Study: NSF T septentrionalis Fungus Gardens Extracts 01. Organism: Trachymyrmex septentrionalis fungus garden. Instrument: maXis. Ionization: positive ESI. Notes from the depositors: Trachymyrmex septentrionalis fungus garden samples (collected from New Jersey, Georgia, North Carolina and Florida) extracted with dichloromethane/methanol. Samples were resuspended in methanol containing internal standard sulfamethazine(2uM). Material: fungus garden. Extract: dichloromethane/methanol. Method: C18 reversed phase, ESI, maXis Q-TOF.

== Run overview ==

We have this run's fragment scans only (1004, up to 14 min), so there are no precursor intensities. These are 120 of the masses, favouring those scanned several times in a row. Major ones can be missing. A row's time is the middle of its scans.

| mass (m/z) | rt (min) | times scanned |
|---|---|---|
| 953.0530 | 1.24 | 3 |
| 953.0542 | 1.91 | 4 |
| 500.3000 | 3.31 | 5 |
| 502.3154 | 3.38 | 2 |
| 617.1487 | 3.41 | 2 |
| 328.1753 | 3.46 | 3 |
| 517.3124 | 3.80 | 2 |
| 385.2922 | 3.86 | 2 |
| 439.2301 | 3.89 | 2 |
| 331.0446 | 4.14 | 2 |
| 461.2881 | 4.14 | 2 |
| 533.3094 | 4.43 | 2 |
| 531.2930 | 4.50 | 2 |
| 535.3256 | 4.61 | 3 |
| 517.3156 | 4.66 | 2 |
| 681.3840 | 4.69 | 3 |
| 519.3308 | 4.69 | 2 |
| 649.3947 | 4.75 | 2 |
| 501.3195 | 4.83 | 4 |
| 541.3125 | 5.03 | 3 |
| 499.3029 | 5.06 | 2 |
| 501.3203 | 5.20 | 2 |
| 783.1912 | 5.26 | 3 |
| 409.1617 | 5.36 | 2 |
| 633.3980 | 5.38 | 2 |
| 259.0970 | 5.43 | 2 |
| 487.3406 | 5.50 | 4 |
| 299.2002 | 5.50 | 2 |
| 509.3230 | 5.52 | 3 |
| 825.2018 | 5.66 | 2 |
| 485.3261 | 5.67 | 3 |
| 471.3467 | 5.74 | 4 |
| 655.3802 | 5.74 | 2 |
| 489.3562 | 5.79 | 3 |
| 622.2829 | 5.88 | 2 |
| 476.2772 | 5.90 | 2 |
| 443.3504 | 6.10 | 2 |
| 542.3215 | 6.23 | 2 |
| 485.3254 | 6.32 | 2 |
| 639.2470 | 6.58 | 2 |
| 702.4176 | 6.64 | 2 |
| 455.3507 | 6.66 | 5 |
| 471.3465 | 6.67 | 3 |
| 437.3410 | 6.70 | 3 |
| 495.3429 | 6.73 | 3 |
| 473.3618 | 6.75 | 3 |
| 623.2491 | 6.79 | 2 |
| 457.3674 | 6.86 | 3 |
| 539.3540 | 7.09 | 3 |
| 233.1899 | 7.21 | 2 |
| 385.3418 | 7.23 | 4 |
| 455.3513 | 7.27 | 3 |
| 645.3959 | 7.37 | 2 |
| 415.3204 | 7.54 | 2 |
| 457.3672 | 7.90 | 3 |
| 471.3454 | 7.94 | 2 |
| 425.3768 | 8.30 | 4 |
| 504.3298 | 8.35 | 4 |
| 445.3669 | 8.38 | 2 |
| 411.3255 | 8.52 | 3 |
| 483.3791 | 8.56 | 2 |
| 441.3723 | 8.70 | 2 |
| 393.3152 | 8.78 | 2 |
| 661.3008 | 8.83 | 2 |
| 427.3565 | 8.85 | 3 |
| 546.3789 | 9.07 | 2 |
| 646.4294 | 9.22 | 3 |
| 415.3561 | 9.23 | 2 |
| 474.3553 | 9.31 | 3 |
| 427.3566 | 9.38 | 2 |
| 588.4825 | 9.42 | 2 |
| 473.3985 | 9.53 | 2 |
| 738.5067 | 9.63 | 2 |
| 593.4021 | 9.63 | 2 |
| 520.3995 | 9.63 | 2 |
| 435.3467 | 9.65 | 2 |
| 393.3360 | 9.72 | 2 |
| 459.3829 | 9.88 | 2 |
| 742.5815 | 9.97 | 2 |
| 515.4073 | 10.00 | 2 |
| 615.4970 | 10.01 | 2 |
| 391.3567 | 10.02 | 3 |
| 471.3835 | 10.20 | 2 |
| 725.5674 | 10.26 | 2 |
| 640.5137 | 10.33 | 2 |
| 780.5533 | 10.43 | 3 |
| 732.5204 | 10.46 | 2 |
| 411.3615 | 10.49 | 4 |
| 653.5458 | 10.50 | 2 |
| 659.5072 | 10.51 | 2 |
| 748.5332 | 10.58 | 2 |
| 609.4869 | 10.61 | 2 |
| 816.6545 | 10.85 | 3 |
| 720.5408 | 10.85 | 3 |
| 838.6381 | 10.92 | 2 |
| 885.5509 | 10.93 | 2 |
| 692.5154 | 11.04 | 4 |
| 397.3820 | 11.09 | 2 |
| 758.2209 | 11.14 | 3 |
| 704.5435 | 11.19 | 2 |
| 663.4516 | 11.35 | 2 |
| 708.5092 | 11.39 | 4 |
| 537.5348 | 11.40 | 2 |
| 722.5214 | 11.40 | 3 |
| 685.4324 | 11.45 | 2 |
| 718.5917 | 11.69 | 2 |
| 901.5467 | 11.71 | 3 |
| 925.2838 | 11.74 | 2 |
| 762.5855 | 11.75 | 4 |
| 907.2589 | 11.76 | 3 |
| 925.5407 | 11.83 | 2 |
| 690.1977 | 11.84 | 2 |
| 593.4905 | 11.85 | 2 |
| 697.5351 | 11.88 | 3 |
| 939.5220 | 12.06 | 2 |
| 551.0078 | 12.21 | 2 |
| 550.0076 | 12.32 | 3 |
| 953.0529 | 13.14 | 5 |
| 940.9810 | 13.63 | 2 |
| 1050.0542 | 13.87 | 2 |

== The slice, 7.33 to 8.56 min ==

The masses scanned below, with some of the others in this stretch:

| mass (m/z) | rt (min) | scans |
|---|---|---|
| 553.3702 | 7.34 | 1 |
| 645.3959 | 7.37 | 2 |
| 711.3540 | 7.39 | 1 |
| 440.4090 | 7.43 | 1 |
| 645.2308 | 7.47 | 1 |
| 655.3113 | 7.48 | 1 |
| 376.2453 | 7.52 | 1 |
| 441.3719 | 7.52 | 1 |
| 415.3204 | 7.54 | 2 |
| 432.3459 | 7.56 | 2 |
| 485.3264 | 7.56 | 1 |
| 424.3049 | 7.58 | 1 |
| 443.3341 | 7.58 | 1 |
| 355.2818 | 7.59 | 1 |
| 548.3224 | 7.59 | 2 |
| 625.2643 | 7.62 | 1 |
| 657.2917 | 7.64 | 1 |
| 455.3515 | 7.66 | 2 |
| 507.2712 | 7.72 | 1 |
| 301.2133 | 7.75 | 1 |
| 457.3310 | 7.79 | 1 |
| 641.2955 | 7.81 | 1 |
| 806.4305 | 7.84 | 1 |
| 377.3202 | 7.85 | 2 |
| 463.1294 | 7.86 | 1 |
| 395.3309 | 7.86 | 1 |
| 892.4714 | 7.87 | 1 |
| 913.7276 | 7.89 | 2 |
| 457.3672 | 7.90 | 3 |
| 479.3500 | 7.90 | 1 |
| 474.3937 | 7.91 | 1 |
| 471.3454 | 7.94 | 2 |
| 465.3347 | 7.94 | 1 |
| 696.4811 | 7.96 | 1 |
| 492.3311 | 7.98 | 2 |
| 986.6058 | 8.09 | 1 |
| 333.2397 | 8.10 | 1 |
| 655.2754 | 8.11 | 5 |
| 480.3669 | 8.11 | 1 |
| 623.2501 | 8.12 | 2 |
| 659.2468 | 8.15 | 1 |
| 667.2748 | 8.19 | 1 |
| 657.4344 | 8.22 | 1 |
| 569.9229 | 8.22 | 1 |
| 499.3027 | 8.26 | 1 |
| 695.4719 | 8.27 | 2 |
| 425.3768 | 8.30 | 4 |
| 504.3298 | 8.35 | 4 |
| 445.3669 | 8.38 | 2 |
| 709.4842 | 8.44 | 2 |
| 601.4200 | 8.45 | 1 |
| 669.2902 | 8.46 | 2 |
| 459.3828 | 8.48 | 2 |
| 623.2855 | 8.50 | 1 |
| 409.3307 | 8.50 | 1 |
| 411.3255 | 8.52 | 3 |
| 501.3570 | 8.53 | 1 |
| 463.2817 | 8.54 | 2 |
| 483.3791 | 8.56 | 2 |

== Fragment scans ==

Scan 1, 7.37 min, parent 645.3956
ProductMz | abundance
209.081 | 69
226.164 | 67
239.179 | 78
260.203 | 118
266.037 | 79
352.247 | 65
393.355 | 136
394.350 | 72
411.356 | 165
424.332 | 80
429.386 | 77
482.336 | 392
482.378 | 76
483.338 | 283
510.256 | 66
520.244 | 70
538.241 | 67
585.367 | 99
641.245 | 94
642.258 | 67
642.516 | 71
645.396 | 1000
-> Ion formula probably C35H58NaO9+. This scan alone may not settle the call.

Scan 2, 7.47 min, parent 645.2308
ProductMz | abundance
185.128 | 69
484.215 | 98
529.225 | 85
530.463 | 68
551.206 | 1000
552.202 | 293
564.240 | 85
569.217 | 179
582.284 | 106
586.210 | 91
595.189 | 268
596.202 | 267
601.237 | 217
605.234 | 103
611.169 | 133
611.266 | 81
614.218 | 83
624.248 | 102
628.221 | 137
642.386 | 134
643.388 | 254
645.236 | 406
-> Ion formula probably C35H34N4NaO7+. Another ion of the same compound would help confirm this. (p = 0.80).
Peak assignments:
  185.128 = C9H17N2O2+
  529.225 = C33H29N4O3+ (C2H5NaO4 lost)
  552.202 = C33H30NO7+ (C2H4N3Na lost)
  645.236 = C35H34N4NaO7+ precursor

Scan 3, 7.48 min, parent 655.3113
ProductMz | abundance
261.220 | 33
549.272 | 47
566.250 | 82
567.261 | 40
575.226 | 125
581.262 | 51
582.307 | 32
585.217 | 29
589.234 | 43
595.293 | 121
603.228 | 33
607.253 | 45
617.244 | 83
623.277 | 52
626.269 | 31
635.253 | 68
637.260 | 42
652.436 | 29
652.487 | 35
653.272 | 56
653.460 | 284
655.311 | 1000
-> Ion formula probably C37H43N4O7+. This scan alone may not settle the call.

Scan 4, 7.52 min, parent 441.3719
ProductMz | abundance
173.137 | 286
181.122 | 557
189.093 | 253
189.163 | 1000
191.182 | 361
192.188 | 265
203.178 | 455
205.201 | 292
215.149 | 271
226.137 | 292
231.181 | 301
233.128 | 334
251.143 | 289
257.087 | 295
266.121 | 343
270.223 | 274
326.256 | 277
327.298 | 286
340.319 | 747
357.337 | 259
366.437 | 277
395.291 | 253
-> The ion is C30H49O2+. Some main peaks are unassigned, so the spectrum may be mixed.

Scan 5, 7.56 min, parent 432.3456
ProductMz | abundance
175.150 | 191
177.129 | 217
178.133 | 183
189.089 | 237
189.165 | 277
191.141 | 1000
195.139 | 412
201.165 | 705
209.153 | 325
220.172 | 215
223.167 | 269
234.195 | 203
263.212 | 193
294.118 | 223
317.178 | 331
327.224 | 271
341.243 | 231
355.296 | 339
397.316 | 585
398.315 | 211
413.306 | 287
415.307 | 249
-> Ion formula probably C27H46NO3+. This scan alone may not settle the call. Some main peaks are unassigned, so the spectrum may be mixed.

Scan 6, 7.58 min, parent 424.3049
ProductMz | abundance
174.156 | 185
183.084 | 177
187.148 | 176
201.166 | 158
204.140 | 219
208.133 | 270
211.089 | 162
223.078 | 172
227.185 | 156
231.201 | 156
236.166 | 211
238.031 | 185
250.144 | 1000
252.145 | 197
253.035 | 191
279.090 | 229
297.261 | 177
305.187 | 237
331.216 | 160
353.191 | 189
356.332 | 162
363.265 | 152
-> Ion formula probably C24H42NO5+. Some main peaks are unassigned, so the spectrum may be mixed.

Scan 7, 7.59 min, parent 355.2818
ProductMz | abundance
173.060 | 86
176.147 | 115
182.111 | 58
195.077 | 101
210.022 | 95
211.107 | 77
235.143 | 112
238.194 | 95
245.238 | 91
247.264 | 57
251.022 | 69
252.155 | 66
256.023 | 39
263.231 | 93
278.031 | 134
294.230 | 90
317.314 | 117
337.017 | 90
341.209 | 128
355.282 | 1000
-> Ion formula probably C21H39O4+. This scan alone may not settle the call.

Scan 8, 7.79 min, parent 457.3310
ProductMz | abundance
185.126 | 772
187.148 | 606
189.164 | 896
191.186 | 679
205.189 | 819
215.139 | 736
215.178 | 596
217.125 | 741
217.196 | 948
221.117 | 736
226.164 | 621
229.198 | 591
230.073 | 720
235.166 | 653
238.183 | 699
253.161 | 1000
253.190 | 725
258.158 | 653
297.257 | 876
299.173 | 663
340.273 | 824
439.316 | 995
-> Ion formula probably C29H45O4+.

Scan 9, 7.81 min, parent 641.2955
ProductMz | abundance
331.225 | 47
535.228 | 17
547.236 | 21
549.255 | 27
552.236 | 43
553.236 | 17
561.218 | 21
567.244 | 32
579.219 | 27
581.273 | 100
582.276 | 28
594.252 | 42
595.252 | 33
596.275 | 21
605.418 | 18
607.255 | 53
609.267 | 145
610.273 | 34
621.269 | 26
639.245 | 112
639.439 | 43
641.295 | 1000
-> Mass differences fit CH3NO to 596.275, C2H6O to 595.252, C2H4O2 to 581.273. No formula scored well. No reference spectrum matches.

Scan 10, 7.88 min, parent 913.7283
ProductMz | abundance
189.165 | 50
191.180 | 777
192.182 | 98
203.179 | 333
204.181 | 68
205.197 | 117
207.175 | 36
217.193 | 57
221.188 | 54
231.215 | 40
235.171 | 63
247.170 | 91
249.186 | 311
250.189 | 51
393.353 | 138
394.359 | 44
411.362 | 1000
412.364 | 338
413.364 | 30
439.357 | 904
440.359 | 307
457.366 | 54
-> The ion is C60H97O6+. (p = 0.96).
Peak assignments:
  191.180 = C14H23+
  203.179 = C15H23+
  247.170 = C16H23O2+
  249.186 = C16H25O2+
  393.353 = C29H45+
  411.362 = C29H47O+
  439.357 = C30H47O2+
  457.366 = C30H49O3+

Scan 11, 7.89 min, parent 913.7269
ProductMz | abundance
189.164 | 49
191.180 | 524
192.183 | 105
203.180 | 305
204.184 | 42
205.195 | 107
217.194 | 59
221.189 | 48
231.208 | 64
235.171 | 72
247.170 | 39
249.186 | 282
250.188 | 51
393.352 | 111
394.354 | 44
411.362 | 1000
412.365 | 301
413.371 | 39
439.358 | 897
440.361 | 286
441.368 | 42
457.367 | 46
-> The ion is C60H97O6+. (p = 0.96).
Peak assignments:
  189.164 = C14H21+
  191.180 = C14H23+
  203.180 = C15H23+
  205.195 = C15H25+
  217.194 = C16H25+
  221.189 = C15H25O+
  249.186 = C16H25O2+
  393.352 = C29H45+
  411.362 = C29H47O+
  439.358 = C30H47O2+
  457.367 = C30H49O3+

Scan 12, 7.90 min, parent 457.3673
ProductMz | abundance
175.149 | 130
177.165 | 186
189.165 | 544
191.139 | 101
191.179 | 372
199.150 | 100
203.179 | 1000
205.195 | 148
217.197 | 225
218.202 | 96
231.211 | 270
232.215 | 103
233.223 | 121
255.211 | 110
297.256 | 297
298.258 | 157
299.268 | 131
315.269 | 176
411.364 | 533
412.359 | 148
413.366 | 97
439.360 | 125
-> Likely formula C30H48O3 ([M+H]+, ion C30H49O3+). (p = 0.92).
Peak assignments:
  175.149 = C13H19+
  191.179 = C14H23+
  203.179 = C15H23+
  205.195 = C15H25+
  231.211 = C17H27+
  255.211 = C19H27+
  297.256 = C22H33+ (C8H16O3 lost)
  315.269 = C22H35O+ (C8H14O2 lost)
  411.364 = C29H47O+ (CH2O2 lost)

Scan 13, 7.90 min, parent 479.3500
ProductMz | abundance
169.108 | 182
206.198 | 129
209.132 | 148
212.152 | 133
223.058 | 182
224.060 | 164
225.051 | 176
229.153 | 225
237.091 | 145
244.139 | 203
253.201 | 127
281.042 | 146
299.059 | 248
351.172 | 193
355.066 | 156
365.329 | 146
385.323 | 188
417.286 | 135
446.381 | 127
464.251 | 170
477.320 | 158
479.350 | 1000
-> Elutes with scan 12, and together they fit one molecule, C30H48O3, as [M+H]+ there and [M+Na]+ here. So this ion is probably C30H48NaO3+.

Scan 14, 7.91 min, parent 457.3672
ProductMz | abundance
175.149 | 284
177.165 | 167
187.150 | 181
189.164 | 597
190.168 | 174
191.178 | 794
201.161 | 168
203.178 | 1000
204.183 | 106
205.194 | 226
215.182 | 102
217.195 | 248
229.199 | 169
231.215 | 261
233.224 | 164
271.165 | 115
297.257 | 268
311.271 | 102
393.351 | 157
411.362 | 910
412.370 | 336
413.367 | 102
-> Likely formula C30H48O3 ([M+H]+, ion C30H49O3+). (p = 0.94).
Peak assignments:
  189.164 = C14H21+
  191.178 = C14H23+
  203.178 = C15H23+
  217.195 = C16H25+
  297.257 = C22H33+ (C8H16O3 lost)
  393.351 = C29H45+ (CH2O2 + H2O lost)
  411.362 = C29H47O+ (CH2O2 lost)
  412.370 = C29H48O+•

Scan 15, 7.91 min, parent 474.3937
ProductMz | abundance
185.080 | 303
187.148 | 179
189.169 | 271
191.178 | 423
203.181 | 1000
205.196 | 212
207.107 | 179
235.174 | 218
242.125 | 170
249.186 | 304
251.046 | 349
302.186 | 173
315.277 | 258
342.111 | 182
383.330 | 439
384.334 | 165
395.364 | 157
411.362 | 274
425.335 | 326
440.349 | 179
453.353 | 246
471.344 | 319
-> Ion formula probably C30H52NO3+. Some main peaks are unassigned, so the spectrum may be mixed.

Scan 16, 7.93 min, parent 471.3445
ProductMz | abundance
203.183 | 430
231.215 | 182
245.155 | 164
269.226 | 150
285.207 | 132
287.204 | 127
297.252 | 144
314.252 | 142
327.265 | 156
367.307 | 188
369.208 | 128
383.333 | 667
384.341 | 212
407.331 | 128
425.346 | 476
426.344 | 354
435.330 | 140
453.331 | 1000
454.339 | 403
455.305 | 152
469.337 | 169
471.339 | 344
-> The ion is C30H47O4+. This scan alone may not settle the call. Some main peaks are unassigned, so the spectrum may be mixed.

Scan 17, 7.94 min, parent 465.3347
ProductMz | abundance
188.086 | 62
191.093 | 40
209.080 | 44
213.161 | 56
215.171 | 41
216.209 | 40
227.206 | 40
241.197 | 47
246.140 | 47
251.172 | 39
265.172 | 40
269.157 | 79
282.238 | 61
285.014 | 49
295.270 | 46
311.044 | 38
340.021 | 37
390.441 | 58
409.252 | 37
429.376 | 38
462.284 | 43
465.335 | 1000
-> Ion formula probably C29H46NaO3+. Another ion of the same compound would help confirm this.

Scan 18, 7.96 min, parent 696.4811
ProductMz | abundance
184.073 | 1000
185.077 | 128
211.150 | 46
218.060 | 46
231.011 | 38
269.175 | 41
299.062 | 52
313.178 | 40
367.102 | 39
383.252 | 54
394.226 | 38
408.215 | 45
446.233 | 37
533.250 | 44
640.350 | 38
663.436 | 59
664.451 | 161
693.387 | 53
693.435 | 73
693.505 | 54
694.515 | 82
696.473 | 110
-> Ion formula probably C35H71NO10P+. (p = 0.60).
Peak assignments:
  184.073 = C5H15NO4P+
  218.060 = C15H8NO+
  269.175 = C15H25O4+
  408.215 = C18H35NO7P+
  664.451 = C34H67NO9P+ (CH4O lost)
  696.473 = C35H71NO10P+ precursor

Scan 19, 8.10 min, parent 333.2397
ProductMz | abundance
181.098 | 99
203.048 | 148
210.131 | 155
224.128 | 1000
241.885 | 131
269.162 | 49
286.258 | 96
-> Ion formula probably C19H34NaO3+. Another ion of the same compound would help confirm this. Some main peaks are unassigned, so the spectrum may be mixed.

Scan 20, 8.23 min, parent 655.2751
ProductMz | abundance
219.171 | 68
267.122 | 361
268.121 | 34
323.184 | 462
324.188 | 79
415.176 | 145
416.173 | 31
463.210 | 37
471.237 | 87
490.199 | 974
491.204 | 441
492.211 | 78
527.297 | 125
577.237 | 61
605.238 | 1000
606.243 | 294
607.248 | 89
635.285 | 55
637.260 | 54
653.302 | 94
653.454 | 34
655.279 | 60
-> Ion formula probably C36H39N4O8+. (p = 0.67).
Peak assignments:
  219.171 = C10H23N2O3+
  267.122 = C14H19O5+
  323.184 = C18H27O5+
  492.211 = C27H30N3O6+ (C9H9NO2 lost)
  605.238 = C35H33N4O6+
  655.279 = C36H39N4O8+ precursor

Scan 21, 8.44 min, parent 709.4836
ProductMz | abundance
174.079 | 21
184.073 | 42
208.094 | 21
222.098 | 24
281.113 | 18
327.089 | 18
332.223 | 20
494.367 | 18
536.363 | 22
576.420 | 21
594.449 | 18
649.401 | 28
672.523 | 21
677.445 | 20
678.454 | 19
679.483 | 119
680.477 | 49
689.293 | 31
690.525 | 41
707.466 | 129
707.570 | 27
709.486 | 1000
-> Ion formula probably C36H71NO10P+. What was isolated is the M+1 isotope of that ion.

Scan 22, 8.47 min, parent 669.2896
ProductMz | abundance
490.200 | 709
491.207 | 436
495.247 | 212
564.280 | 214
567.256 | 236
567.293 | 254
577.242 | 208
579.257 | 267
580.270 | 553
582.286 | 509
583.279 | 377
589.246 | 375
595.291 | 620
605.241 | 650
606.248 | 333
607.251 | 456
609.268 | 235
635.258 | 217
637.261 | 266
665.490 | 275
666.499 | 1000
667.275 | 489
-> Mass differences fit CH4O to 637.261, C2H4O2 to 609.268, C2H2O3 to 595.291. No formula scored well. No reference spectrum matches.

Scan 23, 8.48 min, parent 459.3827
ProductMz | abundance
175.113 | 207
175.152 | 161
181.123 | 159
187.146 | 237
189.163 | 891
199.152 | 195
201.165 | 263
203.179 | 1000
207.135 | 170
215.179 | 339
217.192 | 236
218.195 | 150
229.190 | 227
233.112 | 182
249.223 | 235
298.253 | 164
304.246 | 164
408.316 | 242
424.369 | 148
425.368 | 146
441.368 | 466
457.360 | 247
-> The ion is C30H51O3+.

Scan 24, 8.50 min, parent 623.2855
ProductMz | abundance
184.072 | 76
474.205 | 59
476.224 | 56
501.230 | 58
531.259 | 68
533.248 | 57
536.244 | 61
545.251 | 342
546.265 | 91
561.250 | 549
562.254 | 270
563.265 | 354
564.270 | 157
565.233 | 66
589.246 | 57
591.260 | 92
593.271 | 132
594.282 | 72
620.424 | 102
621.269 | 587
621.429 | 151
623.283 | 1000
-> Likely formula C36H38N4O6 ([M+H]+, ion C36H39N4O6+). This scan alone may not settle the call. (p = 0.73).
Structure candidates for C36H38N4O6 [M+H]+, most likely first:
  C=Cc1c(C)c2cc3nc(cc4nc(cc5[nH]c(cc1[nH]2)c(C)c5CCC(=O)O)C(CCC(=O)O)=C4C)C(C)=C3C(C)OC(C)=O (0.13)
  CCC1=C(C)C(=O)NC1=Cc1[nH]c(C#CC#Cc2[nH]c(C=C3NC(=O)C(C)=C3CC)c(C)c2CCC(=O)O)c(CCC(=O)O)c1C (0.11)
  C=Cc1c(C)c2cc3nc(cc4nc(cc5[nH]c(cc1[nH]2)c(C)c5C(C)OC(C)=O)C(C)=C4CCC(=O)O)C(CCC(=O)O)=C3C (0.05)
  C=Cc1c(C)c2cc3nc(c(CC(=O)OC)c4nc(cc5[nH]c(cc1[nH]2)c(C)c5CC)C(C)=C4C(=O)OC)C(CCC(=O)O)=C3C (0.03)
  CC1=C(CCC(=O)O)c2cc3nc(cc4[nH]c(cc5[nH]c(cc1n2)c(C)c5C(C)C=O)c(C)c4C(C)C=O)C(C)=C3CCC(=O)O (0.03)
  something else (0.65)
Peak assignments:
  531.259 = C30H35N4O5+ (C6H4O lost)
  536.244 = C34H34NO5+ (C2H5N3O lost)
  545.251 = C31H35N3O6+•
  561.250 = C34H33N4O4+ (C2H6O2 lost)
  563.265 = C34H35N4O4+ (C2H4O2 lost)
  565.233 = C34H33N2O6+ (C2H6N2 lost)
  589.246 = C35H33N4O5+
  591.260 = C35H35N4O5+ (CH4O lost)
  594.282 = C35H38N4O5+•
  623.283 = C36H39N4O6+ precursor

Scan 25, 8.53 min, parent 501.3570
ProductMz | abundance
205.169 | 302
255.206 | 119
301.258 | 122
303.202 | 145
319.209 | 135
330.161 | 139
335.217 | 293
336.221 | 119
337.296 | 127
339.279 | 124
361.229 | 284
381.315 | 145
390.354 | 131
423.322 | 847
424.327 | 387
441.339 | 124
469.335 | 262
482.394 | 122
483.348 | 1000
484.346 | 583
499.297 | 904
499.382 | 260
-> The ion is C31H49O5+. Some main peaks are unassigned, so the spectrum may be mixed.

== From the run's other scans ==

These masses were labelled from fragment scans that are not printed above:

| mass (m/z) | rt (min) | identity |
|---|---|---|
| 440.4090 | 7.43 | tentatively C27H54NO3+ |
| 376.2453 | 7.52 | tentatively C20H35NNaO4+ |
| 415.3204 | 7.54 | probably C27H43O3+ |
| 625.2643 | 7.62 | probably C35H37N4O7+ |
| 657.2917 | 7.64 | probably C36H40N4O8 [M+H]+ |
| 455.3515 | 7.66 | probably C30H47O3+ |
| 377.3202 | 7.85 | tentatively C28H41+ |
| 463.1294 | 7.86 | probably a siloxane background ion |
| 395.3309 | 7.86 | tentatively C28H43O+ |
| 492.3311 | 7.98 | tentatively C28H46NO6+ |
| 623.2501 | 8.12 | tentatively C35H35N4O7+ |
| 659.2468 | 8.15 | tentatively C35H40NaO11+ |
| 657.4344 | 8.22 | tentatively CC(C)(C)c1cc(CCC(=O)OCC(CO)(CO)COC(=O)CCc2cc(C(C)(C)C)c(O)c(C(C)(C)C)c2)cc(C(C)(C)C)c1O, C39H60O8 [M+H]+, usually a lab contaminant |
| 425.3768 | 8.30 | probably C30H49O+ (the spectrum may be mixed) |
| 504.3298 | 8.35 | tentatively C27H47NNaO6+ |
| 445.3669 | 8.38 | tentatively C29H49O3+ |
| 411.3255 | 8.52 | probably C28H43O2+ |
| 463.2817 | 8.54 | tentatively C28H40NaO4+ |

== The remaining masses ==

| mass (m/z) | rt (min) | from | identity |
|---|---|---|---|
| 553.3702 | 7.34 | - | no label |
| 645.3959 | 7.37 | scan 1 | tentatively C35H58NaO9+ |
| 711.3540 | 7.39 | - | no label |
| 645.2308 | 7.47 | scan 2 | tentatively C35H34N4NaO7+ |
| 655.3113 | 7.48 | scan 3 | tentatively C37H43N4O7+ |
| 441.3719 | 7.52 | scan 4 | probably C30H49O2+ (the spectrum may be mixed) |
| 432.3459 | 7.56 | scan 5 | tentatively C27H46NO3+ (the spectrum may be mixed) |
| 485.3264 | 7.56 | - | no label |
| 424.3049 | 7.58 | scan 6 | tentatively C24H42NO5+ (the spectrum may be mixed) |
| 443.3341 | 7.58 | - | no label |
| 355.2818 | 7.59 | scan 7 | tentatively C21H39O4+ |
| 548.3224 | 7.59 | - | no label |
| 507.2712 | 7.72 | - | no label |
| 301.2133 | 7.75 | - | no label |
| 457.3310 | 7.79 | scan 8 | tentatively C29H45O4+ |
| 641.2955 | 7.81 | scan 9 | no label |
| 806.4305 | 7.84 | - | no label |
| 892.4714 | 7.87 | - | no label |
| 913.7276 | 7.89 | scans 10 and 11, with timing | probably [2M+H]+ of the molecule that gives 457.3672 (C30H48O3) |
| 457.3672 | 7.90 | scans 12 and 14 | probably C30H48O3 [M+H]+ |
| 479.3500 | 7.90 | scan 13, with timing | probably [M+Na]+ of the molecule that gives 457.3672 (C30H48O3) |
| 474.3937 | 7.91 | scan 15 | tentatively C30H52NO3+ (the spectrum may be mixed) |
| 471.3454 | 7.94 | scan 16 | probably C30H47O4+ (the spectrum may be mixed) |
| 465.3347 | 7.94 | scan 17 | tentatively C29H46NaO3+ |
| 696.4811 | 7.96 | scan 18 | tentatively C35H71NO10P+ |
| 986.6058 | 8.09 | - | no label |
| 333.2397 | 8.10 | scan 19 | tentatively C19H34NaO3+ (the spectrum may be mixed) |
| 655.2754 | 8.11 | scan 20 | tentatively C36H39N4O8+ |
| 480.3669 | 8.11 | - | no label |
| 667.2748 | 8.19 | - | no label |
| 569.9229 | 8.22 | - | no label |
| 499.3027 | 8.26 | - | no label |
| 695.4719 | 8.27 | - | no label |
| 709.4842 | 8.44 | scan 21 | perhaps an isotope peak of C36H71NO10P+ |
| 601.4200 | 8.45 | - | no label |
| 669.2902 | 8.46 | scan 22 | no label |
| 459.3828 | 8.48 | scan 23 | probably C30H51O3+ |
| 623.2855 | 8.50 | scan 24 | probably C36H38N4O6 [M+H]+ |
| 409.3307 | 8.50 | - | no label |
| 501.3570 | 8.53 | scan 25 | probably C31H49O5+ (the spectrum may be mixed) |
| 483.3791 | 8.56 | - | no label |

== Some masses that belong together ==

- At 7.90 min, 3 masses probably come from one molecule, C30H48O3: 457.3672 [M+H]+, 479.3500 [M+Na]+ and 913.7276 [2M+H]+.